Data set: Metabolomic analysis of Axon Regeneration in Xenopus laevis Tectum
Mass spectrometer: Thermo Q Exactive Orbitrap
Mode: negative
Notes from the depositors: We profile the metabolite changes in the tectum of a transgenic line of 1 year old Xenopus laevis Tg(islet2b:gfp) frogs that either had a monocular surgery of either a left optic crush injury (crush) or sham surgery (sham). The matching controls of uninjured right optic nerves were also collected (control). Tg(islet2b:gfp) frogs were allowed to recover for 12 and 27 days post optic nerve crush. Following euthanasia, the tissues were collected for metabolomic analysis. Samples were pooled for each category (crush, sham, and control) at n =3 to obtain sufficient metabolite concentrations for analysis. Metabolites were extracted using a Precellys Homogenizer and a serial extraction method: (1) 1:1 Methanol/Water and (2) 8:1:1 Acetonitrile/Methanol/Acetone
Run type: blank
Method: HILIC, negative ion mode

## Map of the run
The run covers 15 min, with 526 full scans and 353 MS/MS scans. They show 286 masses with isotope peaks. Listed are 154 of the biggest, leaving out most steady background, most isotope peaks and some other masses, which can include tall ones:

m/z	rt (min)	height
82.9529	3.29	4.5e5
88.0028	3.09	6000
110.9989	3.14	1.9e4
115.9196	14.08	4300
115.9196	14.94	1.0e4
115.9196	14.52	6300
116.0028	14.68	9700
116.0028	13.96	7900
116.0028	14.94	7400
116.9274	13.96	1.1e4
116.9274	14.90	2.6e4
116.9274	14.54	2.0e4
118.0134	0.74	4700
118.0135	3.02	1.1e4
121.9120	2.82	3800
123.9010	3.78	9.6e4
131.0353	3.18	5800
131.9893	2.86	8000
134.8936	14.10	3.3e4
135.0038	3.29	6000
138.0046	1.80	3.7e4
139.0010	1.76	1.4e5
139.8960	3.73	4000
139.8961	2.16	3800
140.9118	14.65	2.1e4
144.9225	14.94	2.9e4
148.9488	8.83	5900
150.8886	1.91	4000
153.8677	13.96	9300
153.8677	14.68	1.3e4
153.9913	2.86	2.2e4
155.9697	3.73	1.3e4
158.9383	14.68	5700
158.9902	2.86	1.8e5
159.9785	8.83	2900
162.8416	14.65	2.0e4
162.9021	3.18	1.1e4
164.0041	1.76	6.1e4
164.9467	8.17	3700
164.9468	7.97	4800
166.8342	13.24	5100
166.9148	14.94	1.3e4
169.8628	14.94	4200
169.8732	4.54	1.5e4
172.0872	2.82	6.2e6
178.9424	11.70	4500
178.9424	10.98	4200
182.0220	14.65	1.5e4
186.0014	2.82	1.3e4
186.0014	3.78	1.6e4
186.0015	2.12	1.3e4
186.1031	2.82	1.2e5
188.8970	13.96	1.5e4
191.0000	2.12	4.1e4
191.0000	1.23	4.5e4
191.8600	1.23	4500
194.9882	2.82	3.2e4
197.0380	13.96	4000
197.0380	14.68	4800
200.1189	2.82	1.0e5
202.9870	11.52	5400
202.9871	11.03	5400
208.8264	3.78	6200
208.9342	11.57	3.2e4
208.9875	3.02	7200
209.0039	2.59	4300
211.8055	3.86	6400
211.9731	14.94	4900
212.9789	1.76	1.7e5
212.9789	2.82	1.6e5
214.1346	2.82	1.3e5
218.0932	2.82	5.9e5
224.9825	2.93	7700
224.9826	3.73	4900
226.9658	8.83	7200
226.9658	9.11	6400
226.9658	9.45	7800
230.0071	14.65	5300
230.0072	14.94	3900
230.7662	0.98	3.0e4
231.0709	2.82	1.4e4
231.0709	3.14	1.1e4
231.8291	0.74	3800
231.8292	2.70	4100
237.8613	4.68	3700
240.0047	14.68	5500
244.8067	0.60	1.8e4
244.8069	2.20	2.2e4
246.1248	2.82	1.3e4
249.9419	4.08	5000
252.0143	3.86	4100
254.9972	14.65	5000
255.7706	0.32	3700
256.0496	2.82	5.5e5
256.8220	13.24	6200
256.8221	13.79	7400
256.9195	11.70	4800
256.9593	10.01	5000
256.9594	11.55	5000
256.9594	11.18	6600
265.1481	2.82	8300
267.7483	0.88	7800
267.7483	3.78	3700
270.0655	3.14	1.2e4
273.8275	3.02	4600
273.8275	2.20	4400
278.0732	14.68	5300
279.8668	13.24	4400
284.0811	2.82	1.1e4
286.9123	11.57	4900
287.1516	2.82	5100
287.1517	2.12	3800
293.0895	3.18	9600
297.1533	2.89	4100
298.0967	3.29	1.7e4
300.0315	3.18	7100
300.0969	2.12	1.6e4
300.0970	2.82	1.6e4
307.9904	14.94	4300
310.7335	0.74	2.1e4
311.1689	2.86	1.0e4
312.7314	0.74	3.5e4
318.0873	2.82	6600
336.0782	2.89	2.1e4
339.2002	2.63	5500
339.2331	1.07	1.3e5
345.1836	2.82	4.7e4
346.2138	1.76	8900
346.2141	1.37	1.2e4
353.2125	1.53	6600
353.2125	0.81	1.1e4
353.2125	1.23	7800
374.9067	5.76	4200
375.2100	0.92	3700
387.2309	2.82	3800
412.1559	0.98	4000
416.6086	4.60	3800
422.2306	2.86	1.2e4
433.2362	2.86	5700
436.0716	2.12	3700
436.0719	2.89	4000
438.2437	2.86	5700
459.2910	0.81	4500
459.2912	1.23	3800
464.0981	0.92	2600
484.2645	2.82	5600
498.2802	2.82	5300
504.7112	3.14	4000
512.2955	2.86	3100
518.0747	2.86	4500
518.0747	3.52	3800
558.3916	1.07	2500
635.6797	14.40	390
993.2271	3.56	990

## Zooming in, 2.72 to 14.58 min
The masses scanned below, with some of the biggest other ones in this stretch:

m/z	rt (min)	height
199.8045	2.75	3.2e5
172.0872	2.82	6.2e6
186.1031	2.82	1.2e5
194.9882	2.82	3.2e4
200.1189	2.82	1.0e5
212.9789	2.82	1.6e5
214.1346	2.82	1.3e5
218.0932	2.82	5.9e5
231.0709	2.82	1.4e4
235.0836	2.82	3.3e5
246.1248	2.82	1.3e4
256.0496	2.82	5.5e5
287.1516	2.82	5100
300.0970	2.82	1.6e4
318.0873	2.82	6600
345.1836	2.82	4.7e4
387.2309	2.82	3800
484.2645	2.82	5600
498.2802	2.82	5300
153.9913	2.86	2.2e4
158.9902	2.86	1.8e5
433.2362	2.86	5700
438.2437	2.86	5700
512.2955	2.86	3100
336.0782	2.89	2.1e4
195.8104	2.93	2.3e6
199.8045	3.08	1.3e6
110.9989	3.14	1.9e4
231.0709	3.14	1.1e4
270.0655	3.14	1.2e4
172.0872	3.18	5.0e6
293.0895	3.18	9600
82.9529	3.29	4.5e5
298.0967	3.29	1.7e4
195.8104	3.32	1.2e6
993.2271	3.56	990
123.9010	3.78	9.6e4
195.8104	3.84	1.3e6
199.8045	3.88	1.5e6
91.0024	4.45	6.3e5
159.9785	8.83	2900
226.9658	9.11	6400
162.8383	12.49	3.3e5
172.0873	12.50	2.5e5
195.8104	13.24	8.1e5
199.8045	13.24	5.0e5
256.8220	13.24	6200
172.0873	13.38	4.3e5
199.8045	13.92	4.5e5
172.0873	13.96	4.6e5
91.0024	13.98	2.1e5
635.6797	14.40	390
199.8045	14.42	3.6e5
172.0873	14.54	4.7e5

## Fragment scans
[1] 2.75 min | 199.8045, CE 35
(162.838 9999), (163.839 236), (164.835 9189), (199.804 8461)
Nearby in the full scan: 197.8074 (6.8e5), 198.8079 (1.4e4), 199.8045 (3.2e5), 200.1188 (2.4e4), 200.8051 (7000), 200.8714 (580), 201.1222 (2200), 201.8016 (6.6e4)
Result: Reads as inorganic or metal-containing ion. This scan alone may not settle the call.

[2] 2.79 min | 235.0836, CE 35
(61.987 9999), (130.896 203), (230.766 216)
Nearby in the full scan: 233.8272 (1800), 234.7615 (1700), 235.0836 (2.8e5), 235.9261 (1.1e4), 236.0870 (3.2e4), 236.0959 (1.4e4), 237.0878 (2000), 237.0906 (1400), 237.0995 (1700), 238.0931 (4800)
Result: Reads as inorganic or metal-containing ion. This scan alone may not settle the call.

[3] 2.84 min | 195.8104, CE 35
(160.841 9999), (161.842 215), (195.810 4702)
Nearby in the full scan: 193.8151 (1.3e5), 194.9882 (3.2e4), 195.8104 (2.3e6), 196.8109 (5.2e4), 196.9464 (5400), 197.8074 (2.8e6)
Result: Reads as inorganic or metal-containing ion.

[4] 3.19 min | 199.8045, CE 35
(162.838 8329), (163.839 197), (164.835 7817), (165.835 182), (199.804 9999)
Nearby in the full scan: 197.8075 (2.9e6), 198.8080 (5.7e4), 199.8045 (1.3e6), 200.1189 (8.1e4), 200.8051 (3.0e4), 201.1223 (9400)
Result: Reads as inorganic or metal-containing ion. This scan alone may not settle the call.

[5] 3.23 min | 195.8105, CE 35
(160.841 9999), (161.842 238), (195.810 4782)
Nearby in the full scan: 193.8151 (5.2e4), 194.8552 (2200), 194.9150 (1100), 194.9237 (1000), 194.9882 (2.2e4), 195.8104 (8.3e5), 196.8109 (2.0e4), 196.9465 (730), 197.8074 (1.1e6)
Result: Reads as inorganic or metal-containing ion.

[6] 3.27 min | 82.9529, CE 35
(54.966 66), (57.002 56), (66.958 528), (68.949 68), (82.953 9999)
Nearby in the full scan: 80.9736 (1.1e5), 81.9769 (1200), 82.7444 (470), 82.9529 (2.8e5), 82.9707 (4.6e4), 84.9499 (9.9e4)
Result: Reads as inorganic or metal-containing ion.

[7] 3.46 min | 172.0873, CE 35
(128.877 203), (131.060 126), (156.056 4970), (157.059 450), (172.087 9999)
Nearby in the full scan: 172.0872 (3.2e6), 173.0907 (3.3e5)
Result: Tentative composition C10H10N3-.
Possible structures for C10H11N3 [M-H]- (probability):
  0.12 2,4,6-Trimethyl-1,4-dihydropyridine-3,5-dicarbonitrile, CC1=C(C#N)C(C)C(C#N)=C(C)N1
  0.88 not listed
Peaks:
  156.056 C9H6N3- (CH4 lost)
  172.087 C10H10N3- (precursor)

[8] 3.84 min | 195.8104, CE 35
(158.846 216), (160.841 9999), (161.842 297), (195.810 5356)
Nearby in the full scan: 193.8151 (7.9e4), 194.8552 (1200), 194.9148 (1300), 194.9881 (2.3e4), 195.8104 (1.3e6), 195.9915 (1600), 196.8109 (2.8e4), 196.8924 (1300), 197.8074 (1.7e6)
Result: Reads as inorganic or metal-containing ion.

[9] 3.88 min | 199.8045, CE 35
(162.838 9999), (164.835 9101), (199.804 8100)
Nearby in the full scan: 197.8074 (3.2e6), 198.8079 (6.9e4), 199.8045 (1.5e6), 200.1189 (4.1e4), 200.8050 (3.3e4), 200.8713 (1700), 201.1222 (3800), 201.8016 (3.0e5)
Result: Reads as inorganic or metal-containing ion. This scan alone may not settle the call.

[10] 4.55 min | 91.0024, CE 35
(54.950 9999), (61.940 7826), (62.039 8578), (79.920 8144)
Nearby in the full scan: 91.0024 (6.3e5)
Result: Reads as inorganic or metal-containing ion.

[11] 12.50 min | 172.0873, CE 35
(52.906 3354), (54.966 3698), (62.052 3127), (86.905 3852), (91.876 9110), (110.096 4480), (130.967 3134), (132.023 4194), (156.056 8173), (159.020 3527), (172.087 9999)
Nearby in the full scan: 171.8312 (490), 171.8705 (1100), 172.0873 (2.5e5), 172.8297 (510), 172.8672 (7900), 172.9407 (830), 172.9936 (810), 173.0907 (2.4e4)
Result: Tentative composition C10H10N3-. This scan alone may not settle the call. Much of the strong signal is not assigned to this ion.

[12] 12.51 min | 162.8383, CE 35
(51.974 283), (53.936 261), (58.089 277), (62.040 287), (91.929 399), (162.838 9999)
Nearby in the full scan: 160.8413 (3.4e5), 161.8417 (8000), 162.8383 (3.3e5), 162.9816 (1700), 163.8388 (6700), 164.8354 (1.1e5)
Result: Reads as inorganic or metal-containing ion.

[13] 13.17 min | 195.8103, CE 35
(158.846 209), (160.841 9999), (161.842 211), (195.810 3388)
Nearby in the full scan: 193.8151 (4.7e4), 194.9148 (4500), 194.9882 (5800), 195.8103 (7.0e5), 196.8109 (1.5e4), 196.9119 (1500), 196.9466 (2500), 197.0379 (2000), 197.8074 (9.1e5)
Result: Reads as inorganic or metal-containing ion.

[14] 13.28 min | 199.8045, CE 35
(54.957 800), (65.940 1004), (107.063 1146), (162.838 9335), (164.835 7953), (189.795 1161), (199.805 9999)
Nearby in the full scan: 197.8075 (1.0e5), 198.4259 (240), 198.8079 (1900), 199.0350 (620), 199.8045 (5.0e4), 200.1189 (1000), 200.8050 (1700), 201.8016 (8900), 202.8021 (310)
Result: Reads as inorganic or metal-containing ion.

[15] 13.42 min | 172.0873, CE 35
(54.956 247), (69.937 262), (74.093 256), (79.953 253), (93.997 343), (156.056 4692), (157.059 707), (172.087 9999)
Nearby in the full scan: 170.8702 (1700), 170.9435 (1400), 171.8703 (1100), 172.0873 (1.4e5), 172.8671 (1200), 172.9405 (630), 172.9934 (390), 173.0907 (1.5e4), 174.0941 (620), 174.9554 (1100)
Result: Likely formula C10H11N3 ([M-H]-, ion C10H10N3-).
Peaks:
  156.056 C9H6N3- (CH4 lost)
  172.087 C10H10N3- (precursor)

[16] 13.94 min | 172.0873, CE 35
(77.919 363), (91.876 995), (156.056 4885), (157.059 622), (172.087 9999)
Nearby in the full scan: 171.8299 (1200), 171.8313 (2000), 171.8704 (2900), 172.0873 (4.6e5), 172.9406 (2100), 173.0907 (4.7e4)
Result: Likely formula C10H11N3 ([M-H]-, ion C10H10N3-).
Peaks:
  156.056 C9H6N3- (CH4 lost)
  172.087 C10H10N3- (precursor)

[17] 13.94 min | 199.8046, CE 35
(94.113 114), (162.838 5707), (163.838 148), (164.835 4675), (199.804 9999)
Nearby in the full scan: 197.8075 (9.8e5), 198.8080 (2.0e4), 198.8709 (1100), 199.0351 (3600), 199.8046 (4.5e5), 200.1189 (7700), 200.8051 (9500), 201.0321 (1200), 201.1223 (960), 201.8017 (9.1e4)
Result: Reads as inorganic or metal-containing ion.

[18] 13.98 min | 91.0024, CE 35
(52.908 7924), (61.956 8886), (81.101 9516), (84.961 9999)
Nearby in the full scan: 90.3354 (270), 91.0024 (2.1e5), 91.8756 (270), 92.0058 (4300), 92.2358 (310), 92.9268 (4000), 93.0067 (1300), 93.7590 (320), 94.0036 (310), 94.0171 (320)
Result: Reads as inorganic or metal-containing ion.

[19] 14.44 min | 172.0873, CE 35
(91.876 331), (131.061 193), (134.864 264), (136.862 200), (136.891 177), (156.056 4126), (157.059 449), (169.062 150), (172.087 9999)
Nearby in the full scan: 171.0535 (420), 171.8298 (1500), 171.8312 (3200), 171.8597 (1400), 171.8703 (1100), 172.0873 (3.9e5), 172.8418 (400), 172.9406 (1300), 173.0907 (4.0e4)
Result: Tentative composition C10H10N3-.
Possible structures for C10H11N3 [M-H]- (probability):
  0.12 2,4,6-Trimethyl-1,4-dihydropyridine-3,5-dicarbonitrile, CC1=C(C#N)C(C)C(C#N)=C(C)N1
  0.88 not listed
Peaks:
  131.061 C8H7N2- (C2H3N lost)
  156.056 C9H6N3- (CH4 lost)
  172.087 C10H10N3- (precursor)

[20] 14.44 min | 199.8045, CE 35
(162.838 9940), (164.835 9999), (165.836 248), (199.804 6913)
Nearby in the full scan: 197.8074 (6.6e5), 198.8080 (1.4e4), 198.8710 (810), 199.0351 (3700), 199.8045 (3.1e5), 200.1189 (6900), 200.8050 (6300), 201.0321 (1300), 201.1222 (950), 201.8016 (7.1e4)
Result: Reads as inorganic or metal-containing ion.

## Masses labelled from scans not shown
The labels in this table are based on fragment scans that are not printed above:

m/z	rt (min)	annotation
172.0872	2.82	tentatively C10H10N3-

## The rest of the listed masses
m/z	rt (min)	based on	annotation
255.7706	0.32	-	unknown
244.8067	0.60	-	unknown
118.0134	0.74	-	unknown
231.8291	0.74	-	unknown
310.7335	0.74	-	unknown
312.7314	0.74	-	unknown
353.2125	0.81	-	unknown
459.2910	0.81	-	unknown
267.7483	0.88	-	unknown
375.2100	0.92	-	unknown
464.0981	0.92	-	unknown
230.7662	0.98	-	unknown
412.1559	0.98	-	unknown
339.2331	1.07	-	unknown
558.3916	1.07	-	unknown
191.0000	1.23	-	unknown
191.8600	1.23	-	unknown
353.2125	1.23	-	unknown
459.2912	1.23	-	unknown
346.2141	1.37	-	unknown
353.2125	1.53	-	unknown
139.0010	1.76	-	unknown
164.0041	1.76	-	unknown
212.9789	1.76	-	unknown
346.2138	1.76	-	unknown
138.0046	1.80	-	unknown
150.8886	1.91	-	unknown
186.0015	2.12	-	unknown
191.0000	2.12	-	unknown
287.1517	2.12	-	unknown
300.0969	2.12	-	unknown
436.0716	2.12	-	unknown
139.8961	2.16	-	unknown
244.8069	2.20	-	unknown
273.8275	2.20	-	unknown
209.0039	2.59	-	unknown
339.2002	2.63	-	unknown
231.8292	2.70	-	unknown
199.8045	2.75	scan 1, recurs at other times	probably an inorganic or metal-containing ion (perhaps background, or a peak's tail)
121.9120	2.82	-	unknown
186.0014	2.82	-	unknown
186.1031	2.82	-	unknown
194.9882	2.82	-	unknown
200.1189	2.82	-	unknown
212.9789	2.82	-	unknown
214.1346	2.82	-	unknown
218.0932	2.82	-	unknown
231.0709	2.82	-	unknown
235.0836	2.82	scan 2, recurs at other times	probably an inorganic or metal-containing ion (perhaps background, or a peak's tail)
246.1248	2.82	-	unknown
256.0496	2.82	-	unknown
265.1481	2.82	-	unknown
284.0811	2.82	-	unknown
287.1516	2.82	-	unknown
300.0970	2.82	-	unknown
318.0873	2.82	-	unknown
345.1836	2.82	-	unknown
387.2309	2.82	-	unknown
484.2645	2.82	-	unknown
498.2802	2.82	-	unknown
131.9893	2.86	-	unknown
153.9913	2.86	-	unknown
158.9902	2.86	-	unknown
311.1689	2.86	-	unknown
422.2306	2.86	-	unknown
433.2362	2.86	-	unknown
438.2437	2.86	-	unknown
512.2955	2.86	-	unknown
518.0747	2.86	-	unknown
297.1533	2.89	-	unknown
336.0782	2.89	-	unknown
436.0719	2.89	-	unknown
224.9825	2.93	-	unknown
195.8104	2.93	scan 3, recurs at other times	probably an inorganic or metal-containing ion (perhaps background, or a peak's tail)
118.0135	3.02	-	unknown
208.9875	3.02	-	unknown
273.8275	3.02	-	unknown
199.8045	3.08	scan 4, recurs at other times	probably an inorganic or metal-containing ion (perhaps background, or a peak's tail)
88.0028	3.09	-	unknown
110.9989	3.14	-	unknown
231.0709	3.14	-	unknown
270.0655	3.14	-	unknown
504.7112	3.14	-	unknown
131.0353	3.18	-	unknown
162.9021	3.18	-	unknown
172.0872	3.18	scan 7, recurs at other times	tentatively C10H10N3- (perhaps background, or a peak's tail)
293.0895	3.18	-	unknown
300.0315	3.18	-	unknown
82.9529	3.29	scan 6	probably an inorganic or metal-containing ion
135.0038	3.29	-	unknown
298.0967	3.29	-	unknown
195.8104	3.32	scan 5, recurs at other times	probably an inorganic or metal-containing ion (perhaps background, or a peak's tail)
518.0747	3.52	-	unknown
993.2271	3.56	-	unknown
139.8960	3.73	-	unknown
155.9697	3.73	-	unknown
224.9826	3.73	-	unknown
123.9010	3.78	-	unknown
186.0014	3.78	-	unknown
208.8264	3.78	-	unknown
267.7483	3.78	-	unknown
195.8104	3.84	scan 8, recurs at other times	probably an inorganic or metal-containing ion (perhaps background, or a peak's tail)
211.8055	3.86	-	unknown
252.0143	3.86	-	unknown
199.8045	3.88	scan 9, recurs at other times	probably an inorganic or metal-containing ion (perhaps background, or a peak's tail)
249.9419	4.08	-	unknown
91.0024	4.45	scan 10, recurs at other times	probably an inorganic or metal-containing ion (perhaps background, or a peak's tail)
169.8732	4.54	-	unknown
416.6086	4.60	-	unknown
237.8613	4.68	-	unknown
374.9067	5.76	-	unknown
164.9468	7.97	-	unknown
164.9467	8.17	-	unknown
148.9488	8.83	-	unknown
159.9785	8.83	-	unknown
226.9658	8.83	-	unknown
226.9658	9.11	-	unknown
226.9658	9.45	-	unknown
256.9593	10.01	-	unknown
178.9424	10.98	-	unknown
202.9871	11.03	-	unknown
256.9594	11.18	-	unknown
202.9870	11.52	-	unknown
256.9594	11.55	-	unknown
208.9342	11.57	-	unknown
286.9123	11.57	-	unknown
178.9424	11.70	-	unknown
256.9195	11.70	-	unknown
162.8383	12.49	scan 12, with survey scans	probably an isotope peak of 160.8413
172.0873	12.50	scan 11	tentatively C10H10N3- (the spectrum may be mixed)
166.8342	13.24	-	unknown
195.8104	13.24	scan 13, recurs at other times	probably an inorganic or metal-containing ion (perhaps background, or a peak's tail)
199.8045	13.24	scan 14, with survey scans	probably an isotope peak of 197.8074
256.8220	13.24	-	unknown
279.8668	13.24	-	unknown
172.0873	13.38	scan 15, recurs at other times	probably C10H11N3 [M-H]- (perhaps background, or a peak's tail)
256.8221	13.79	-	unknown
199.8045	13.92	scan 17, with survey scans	probably an isotope peak of 197.8074
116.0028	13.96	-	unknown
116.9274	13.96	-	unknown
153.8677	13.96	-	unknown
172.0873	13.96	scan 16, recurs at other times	probably C10H11N3 [M-H]- (perhaps background, or a peak's tail)
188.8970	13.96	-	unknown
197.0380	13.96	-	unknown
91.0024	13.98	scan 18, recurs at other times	probably an inorganic or metal-containing ion (perhaps background, or a peak's tail)
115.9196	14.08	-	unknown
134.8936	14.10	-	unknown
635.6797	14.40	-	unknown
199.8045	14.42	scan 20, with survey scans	probably an isotope peak of 197.8074
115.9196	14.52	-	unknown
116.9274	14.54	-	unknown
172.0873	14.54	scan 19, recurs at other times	tentatively C10H10N3- (perhaps background, or a peak's tail)
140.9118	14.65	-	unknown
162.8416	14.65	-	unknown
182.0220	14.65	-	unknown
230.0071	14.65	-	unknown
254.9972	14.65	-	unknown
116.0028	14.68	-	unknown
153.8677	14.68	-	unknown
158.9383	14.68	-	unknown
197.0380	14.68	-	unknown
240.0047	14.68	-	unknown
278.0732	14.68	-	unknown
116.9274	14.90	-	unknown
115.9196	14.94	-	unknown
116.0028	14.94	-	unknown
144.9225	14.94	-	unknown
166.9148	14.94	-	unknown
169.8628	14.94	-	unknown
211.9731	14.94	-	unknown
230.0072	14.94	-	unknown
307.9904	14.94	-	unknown